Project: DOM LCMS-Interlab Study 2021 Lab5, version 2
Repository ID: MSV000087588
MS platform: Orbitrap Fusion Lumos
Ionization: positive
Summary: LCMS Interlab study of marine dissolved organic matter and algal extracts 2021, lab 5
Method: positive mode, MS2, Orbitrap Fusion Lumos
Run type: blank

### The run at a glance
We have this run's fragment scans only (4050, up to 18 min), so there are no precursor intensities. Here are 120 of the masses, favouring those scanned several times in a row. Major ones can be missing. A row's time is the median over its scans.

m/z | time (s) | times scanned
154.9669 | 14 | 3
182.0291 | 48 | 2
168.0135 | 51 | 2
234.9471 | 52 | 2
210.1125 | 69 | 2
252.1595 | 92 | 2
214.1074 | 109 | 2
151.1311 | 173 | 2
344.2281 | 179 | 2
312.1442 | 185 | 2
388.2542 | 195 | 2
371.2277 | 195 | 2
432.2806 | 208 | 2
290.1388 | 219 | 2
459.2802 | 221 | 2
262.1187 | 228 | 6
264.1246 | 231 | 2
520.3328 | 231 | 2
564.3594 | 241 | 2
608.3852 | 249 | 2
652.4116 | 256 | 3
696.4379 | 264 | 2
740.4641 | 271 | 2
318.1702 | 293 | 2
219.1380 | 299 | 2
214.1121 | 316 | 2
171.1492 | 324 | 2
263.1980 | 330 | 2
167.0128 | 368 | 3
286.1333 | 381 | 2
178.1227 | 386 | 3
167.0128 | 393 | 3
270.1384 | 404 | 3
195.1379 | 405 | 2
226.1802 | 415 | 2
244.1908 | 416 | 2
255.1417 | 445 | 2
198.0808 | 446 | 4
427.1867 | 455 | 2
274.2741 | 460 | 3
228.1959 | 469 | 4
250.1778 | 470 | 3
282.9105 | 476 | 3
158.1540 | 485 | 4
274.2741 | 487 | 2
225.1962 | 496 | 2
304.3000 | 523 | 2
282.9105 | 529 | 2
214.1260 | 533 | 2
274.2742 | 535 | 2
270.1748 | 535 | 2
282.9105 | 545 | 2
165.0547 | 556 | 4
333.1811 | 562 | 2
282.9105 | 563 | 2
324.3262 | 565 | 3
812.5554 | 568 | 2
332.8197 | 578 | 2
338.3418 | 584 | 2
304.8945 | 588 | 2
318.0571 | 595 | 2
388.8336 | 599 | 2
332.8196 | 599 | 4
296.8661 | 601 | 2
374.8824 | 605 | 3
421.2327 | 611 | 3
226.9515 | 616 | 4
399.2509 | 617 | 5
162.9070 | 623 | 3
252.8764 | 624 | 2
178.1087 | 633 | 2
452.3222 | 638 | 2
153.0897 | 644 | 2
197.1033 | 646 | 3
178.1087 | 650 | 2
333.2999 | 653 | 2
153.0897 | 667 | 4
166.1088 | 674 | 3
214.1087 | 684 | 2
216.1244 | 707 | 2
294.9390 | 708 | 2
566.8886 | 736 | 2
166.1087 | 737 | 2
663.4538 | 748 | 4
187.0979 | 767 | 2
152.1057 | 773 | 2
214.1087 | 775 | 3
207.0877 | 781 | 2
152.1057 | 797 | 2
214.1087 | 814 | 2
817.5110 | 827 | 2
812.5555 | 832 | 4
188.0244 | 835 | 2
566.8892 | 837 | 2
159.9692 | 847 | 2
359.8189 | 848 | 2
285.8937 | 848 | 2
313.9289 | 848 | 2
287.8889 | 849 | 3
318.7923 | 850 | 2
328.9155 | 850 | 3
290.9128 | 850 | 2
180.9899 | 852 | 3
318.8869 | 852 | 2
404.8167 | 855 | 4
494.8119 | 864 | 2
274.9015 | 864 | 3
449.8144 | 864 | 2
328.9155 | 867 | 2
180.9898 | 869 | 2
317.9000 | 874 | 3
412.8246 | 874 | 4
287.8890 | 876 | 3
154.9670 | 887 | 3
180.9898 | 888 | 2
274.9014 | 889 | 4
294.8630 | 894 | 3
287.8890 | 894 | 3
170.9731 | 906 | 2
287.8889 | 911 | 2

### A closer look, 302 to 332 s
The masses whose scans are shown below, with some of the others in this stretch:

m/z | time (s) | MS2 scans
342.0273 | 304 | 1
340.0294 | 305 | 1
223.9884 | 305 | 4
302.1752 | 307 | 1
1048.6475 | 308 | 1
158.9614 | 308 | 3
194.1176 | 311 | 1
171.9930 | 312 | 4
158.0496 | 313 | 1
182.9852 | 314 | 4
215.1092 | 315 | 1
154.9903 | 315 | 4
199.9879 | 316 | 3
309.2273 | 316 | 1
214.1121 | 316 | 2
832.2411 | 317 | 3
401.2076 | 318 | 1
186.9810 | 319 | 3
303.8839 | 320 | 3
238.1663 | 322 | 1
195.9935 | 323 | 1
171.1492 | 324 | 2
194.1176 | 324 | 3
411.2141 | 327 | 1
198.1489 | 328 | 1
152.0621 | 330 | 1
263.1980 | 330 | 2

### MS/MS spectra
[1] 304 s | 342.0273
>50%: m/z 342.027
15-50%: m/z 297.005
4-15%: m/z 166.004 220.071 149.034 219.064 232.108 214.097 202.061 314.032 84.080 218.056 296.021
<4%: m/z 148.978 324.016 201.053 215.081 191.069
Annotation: Ion formula probably C13H15BrN3O3+. What was isolated is the M+2 isotope of that ion. Estimated probability 0.64.

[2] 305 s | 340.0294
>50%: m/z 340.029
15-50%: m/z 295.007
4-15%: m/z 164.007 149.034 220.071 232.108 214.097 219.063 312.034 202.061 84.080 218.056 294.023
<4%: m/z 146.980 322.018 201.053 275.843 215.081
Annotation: C13H15BrN3O3+; most likely C13H14BrN3O3 as [M+H]+. No structure assigned. Estimated probability 0.97.
Fragment ions:
- 84.080 C5H10N+
- 146.980 C5H8Br+
- 149.034 C7H5N2O2+
- 164.007 C5H11BrN+
- 201.053 C10H7N3O2+•
- 202.061 C10H8N3O2+
- 214.097 C12H12N3O+
- 215.081 C12H11N2O2+
- 218.056 C10H8N3O3+
- 219.063 C10H9N3O3+•
- 220.071 C10H10N3O3+
- 232.108 C12H14N3O2+
- 294.023 C12H13BrN3O+ (CH2O2 lost)
- 295.007 C12H12BrN2O2+ (CH3NO lost)
- 312.034 C12H15BrN3O2+ (CO lost)
- 322.018 C13H13BrN3O2+ (H2O lost)
- 340.029 C13H15BrN3O3+ precursor

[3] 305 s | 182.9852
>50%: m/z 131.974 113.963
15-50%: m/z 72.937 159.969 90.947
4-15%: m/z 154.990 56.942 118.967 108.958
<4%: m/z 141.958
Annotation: Likely inorganic or metal-containing ion. Estimated probability 0.80.

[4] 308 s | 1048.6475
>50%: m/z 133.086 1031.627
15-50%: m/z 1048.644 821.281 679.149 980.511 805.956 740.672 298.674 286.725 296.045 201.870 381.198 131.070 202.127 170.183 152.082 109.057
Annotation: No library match. Formula: undetermined. By mass alone: 133.086 C6H13O3+, 131.070 C6H11O3+.

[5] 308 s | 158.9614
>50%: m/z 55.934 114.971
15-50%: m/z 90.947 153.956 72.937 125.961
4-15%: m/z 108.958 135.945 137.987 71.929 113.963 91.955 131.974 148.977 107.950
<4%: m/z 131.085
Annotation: Likely salt cluster ion. Estimated probability 0.80.

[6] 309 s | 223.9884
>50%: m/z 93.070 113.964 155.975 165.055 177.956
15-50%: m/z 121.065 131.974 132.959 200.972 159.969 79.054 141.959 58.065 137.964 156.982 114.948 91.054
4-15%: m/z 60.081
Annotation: Likely inorganic or metal-containing ion. Estimated probability 0.80.

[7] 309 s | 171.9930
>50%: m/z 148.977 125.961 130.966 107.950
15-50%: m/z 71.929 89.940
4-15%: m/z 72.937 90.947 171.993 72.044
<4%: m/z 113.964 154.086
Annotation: Likely inorganic or metal-containing ion. Estimated probability 0.80.

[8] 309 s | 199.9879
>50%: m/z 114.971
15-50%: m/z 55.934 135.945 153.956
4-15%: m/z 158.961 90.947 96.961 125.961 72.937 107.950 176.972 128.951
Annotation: Likely inorganic or metal-containing ion. Estimated probability 0.80.

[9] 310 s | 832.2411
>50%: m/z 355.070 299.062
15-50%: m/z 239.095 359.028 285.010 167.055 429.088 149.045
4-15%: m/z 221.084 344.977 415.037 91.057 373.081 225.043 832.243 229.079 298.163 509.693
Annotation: Likely siloxane background ion. Estimated probability 0.95.

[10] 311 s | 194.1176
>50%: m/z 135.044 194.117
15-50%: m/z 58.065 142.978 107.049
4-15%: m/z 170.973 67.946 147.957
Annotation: Ion formula probably C11H16NO2+. This ion alone may not settle the call. Estimated probability 0.83.
Fragment ions:
- 58.065 C3H8N+
- 107.049 C7H7O+ (C4H9NO lost)
- 135.044 C8H7O2+ (C3H9N lost)
- 194.117 C11H16NO2+ precursor

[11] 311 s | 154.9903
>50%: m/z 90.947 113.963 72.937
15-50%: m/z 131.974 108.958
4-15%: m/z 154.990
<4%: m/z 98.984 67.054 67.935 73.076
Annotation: Likely inorganic or metal-containing ion. Estimated probability 0.80.

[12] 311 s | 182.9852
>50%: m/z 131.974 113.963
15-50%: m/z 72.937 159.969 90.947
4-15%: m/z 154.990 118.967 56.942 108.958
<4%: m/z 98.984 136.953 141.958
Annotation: Likely inorganic or metal-containing ion. Estimated probability 0.80.

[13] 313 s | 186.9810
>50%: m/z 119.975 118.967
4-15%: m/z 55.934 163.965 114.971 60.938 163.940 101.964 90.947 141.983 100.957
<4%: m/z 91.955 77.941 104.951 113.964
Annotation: Likely inorganic or metal-containing ion. Estimated probability 0.80.

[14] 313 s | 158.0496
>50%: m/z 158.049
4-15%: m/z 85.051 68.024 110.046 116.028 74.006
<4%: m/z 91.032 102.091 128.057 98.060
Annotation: Ion formula C4H8N5S+; adduct and structure open. Estimated probability 1.00. Class: Triazines. May be an in-source fragment.
Fragment ions:
- 74.006 C2H4NS+ (C2H4N4 lost)
- 91.032 C2H7N2S+ (C2HN3 lost)
- 116.028 C3H6N3S+ (CH2N2 lost)
- 158.049 C4H8N5S+ precursor

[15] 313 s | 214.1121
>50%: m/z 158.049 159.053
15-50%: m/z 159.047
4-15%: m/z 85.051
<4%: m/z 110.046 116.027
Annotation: [M+H]+ of C8H15N5S; a weak lead is CSc1nc(N)nc(NC(C)(C)C)n1 or something close to it. Much of the strong signal is not assigned to this ion.

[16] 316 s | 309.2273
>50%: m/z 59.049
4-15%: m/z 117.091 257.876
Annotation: C15H33O6+; most likely C15H32O6 as [M+H]+. No structure assigned. Estimated probability 0.98. Class: Organooxygen compounds.
Chance of each structure for C15H32O6 [M+H]+:
- PPG (5), CC(O)COC(C)COC(C)COC(C)COC(C)CO (28%)
- CC(O)COCC(C)OC(C)COCC(C)OC(C)CO (8%)
- CC(O)COC(C)COCC(C)OCC(C)OCC(C)O (4%)
- OCCCOCCCOCCCOCCCOCCCO (3%)
- none of these (57%)
Fragment ions:
- 59.049 C3H7O+
- 117.091 C6H13O2+

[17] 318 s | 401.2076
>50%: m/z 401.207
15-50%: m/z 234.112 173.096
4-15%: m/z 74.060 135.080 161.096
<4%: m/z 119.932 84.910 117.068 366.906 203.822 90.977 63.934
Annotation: C22H29N2O5+; most likely C22H28N2O5 as [M+H]+. No structure assigned. Estimated probability 0.84.
Chance of each structure for C22H28N2O5 [M+H]+:
- CC(Cc1ccc(OCC2CNC(=O)O2)cc1)NCC(O)COc1ccccc1 (in silico) (20%)
- none of these (80%)
Fragment ions:
- 74.060 C3H8NO+
- 135.080 C9H11O+
- 161.096 C11H13O+
- 173.096 C12H13O+
- 234.112 C13H16NO3+
- 401.207 C22H29N2O5+ precursor

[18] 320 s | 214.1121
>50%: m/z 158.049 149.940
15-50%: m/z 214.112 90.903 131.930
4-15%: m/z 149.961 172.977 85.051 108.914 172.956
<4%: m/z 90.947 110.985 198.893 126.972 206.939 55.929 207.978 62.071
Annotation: [M+H]+ of C8H15N5S; a weak lead is CSc1nc(N)nc(NC(C)(C)C)n1 or something close to it. Estimated probability 0.50. Class: Triazines.
Chance of each structure for C8H15N5S [M+H]+:
- CSc1nc(N)nc(NC(C)(C)C)n1 (46%)
- none of these (54%)

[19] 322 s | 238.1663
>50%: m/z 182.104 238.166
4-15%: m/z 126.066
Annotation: C11H20N5O+; most likely C11H19N5O as [M+H]+. No structure assigned. Estimated probability 0.98. Class: Triazines.
Chance of each structure for C11H19N5O [M+H]+:
- COc1nc(NC2CC2)nc(NC(C)(C)C)n1 (48%)
- C=CCNc1nc(NC(C)(C)C)nc(OC)n1 (9%)
- none of these (43%)
Fragment ions:
- 126.066 C5H8N3O+
- 182.104 C7H12N5O+ (C4H8 lost)
- 238.166 C11H20N5O+ precursor

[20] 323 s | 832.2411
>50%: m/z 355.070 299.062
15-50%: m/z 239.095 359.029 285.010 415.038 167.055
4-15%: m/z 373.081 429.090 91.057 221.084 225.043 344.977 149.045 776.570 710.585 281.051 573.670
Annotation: Likely siloxane background ion. Estimated probability 0.95.

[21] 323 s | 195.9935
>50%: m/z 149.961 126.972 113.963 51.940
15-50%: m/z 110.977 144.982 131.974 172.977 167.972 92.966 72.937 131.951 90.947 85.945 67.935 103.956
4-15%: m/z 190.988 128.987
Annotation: Likely inorganic or metal-containing ion. Estimated probability 0.80.

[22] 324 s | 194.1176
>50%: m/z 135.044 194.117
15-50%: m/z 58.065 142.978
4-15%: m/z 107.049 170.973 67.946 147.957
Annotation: C11H16NO2+; most likely C11H16NO2 as [M]+. No structure assigned. Estimated probability 0.85.
Chance of each structure for C11H16NO2 [M]+:
- (4-carboxyphenyl)methyl-trimethylazanium, C[N+](C)(C)Cc1ccc(C(=O)O)cc1 (56%)
- (3-carboxyphenyl)methyl-trimethylazanium, C[N+](C)(C)Cc1cccc(C(=O)O)c1 (6%)
- none of these (38%)
Fragment ions:
- 58.065 C3H8N+
- 107.049 C7H7O+ (C4H9NO lost)
- 135.044 C8H7O2+ (C3H9N lost)
- 194.117 C11H16NO2+ precursor

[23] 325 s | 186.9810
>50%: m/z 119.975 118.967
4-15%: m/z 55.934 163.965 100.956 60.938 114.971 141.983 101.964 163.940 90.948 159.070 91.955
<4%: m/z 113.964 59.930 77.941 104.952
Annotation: Likely inorganic or metal-containing ion. Estimated probability 0.80.

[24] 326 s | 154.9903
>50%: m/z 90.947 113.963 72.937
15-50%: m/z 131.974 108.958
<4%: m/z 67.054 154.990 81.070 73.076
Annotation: Likely inorganic or metal-containing ion. Estimated probability 0.80.

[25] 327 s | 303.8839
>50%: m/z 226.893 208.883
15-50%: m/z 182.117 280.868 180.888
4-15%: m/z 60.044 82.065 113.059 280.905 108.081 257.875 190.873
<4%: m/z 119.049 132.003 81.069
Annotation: Likely inorganic or metal-containing ion. This scan alone may not settle the call. Estimated probability 0.78.

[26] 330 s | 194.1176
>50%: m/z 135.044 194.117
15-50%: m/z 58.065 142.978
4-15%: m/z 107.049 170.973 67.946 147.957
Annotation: C11H16NO2+; most likely C11H16NO2 as [M]+. No structure assigned. Estimated probability 0.84.
Chance of each structure for C11H16NO2 [M]+:
- (4-carboxyphenyl)methyl-trimethylazanium, C[N+](C)(C)Cc1ccc(C(=O)O)cc1 (56%)
- (3-carboxyphenyl)methyl-trimethylazanium, C[N+](C)(C)Cc1cccc(C(=O)O)c1 (6%)
- none of these (38%)
Fragment ions:
- 58.065 C3H8N+
- 107.049 C7H7O+ (C4H9NO lost)
- 135.044 C8H7O2+ (C3H9N lost)
- 194.117 C11H16NO2+ precursor

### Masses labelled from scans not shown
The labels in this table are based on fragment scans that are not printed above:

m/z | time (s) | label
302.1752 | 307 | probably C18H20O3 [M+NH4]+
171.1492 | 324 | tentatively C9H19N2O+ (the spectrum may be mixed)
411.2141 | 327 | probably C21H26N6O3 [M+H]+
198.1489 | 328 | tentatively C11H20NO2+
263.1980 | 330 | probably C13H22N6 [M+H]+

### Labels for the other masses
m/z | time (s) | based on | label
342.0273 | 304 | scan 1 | perhaps an isotope peak of C13H15BrN3O3+
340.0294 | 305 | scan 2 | probably C13H14BrN3O3 [M+H]+
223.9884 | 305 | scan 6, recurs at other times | probably an inorganic or metal-containing ion (perhaps background, or a peak's tail)
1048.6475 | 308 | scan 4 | not assigned
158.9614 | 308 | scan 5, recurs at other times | probably a salt cluster ion (perhaps background, or a peak's tail)
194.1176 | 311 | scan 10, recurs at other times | tentatively C11H16NO2+ (perhaps background, or a peak's tail)
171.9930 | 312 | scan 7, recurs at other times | probably an inorganic or metal-containing ion (perhaps background, or a peak's tail)
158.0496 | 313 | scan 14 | C4H8N5S+
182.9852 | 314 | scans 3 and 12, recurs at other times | probably an inorganic or metal-containing ion (perhaps background, or a peak's tail)
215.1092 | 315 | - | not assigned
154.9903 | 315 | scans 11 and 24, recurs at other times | probably an inorganic or metal-containing ion (perhaps background, or a peak's tail)
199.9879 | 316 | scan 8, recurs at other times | probably an inorganic or metal-containing ion (perhaps background, or a peak's tail)
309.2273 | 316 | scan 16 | probably C15H32O6 [M+H]+
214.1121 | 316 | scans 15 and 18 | tentatively CSc1nc(N)nc(NC(C)(C)C)n1 or an isomer, C8H15N5S [M+H]+ (the spectrum may be mixed)
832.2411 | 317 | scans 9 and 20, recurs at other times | probably a siloxane background ion (perhaps background, or a peak's tail)
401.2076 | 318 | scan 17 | probably C22H28N2O5 [M+H]+
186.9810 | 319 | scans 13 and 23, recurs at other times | probably an inorganic or metal-containing ion (perhaps background, or a peak's tail)
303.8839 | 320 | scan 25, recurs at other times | probably an inorganic or metal-containing ion (perhaps background, or a peak's tail)
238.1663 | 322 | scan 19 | probably C11H19N5O [M+H]+
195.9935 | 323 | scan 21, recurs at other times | probably an inorganic or metal-containing ion (perhaps background, or a peak's tail)
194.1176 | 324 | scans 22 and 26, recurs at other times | probably C11H16NO2 [M]+ (perhaps background, or a peak's tail)
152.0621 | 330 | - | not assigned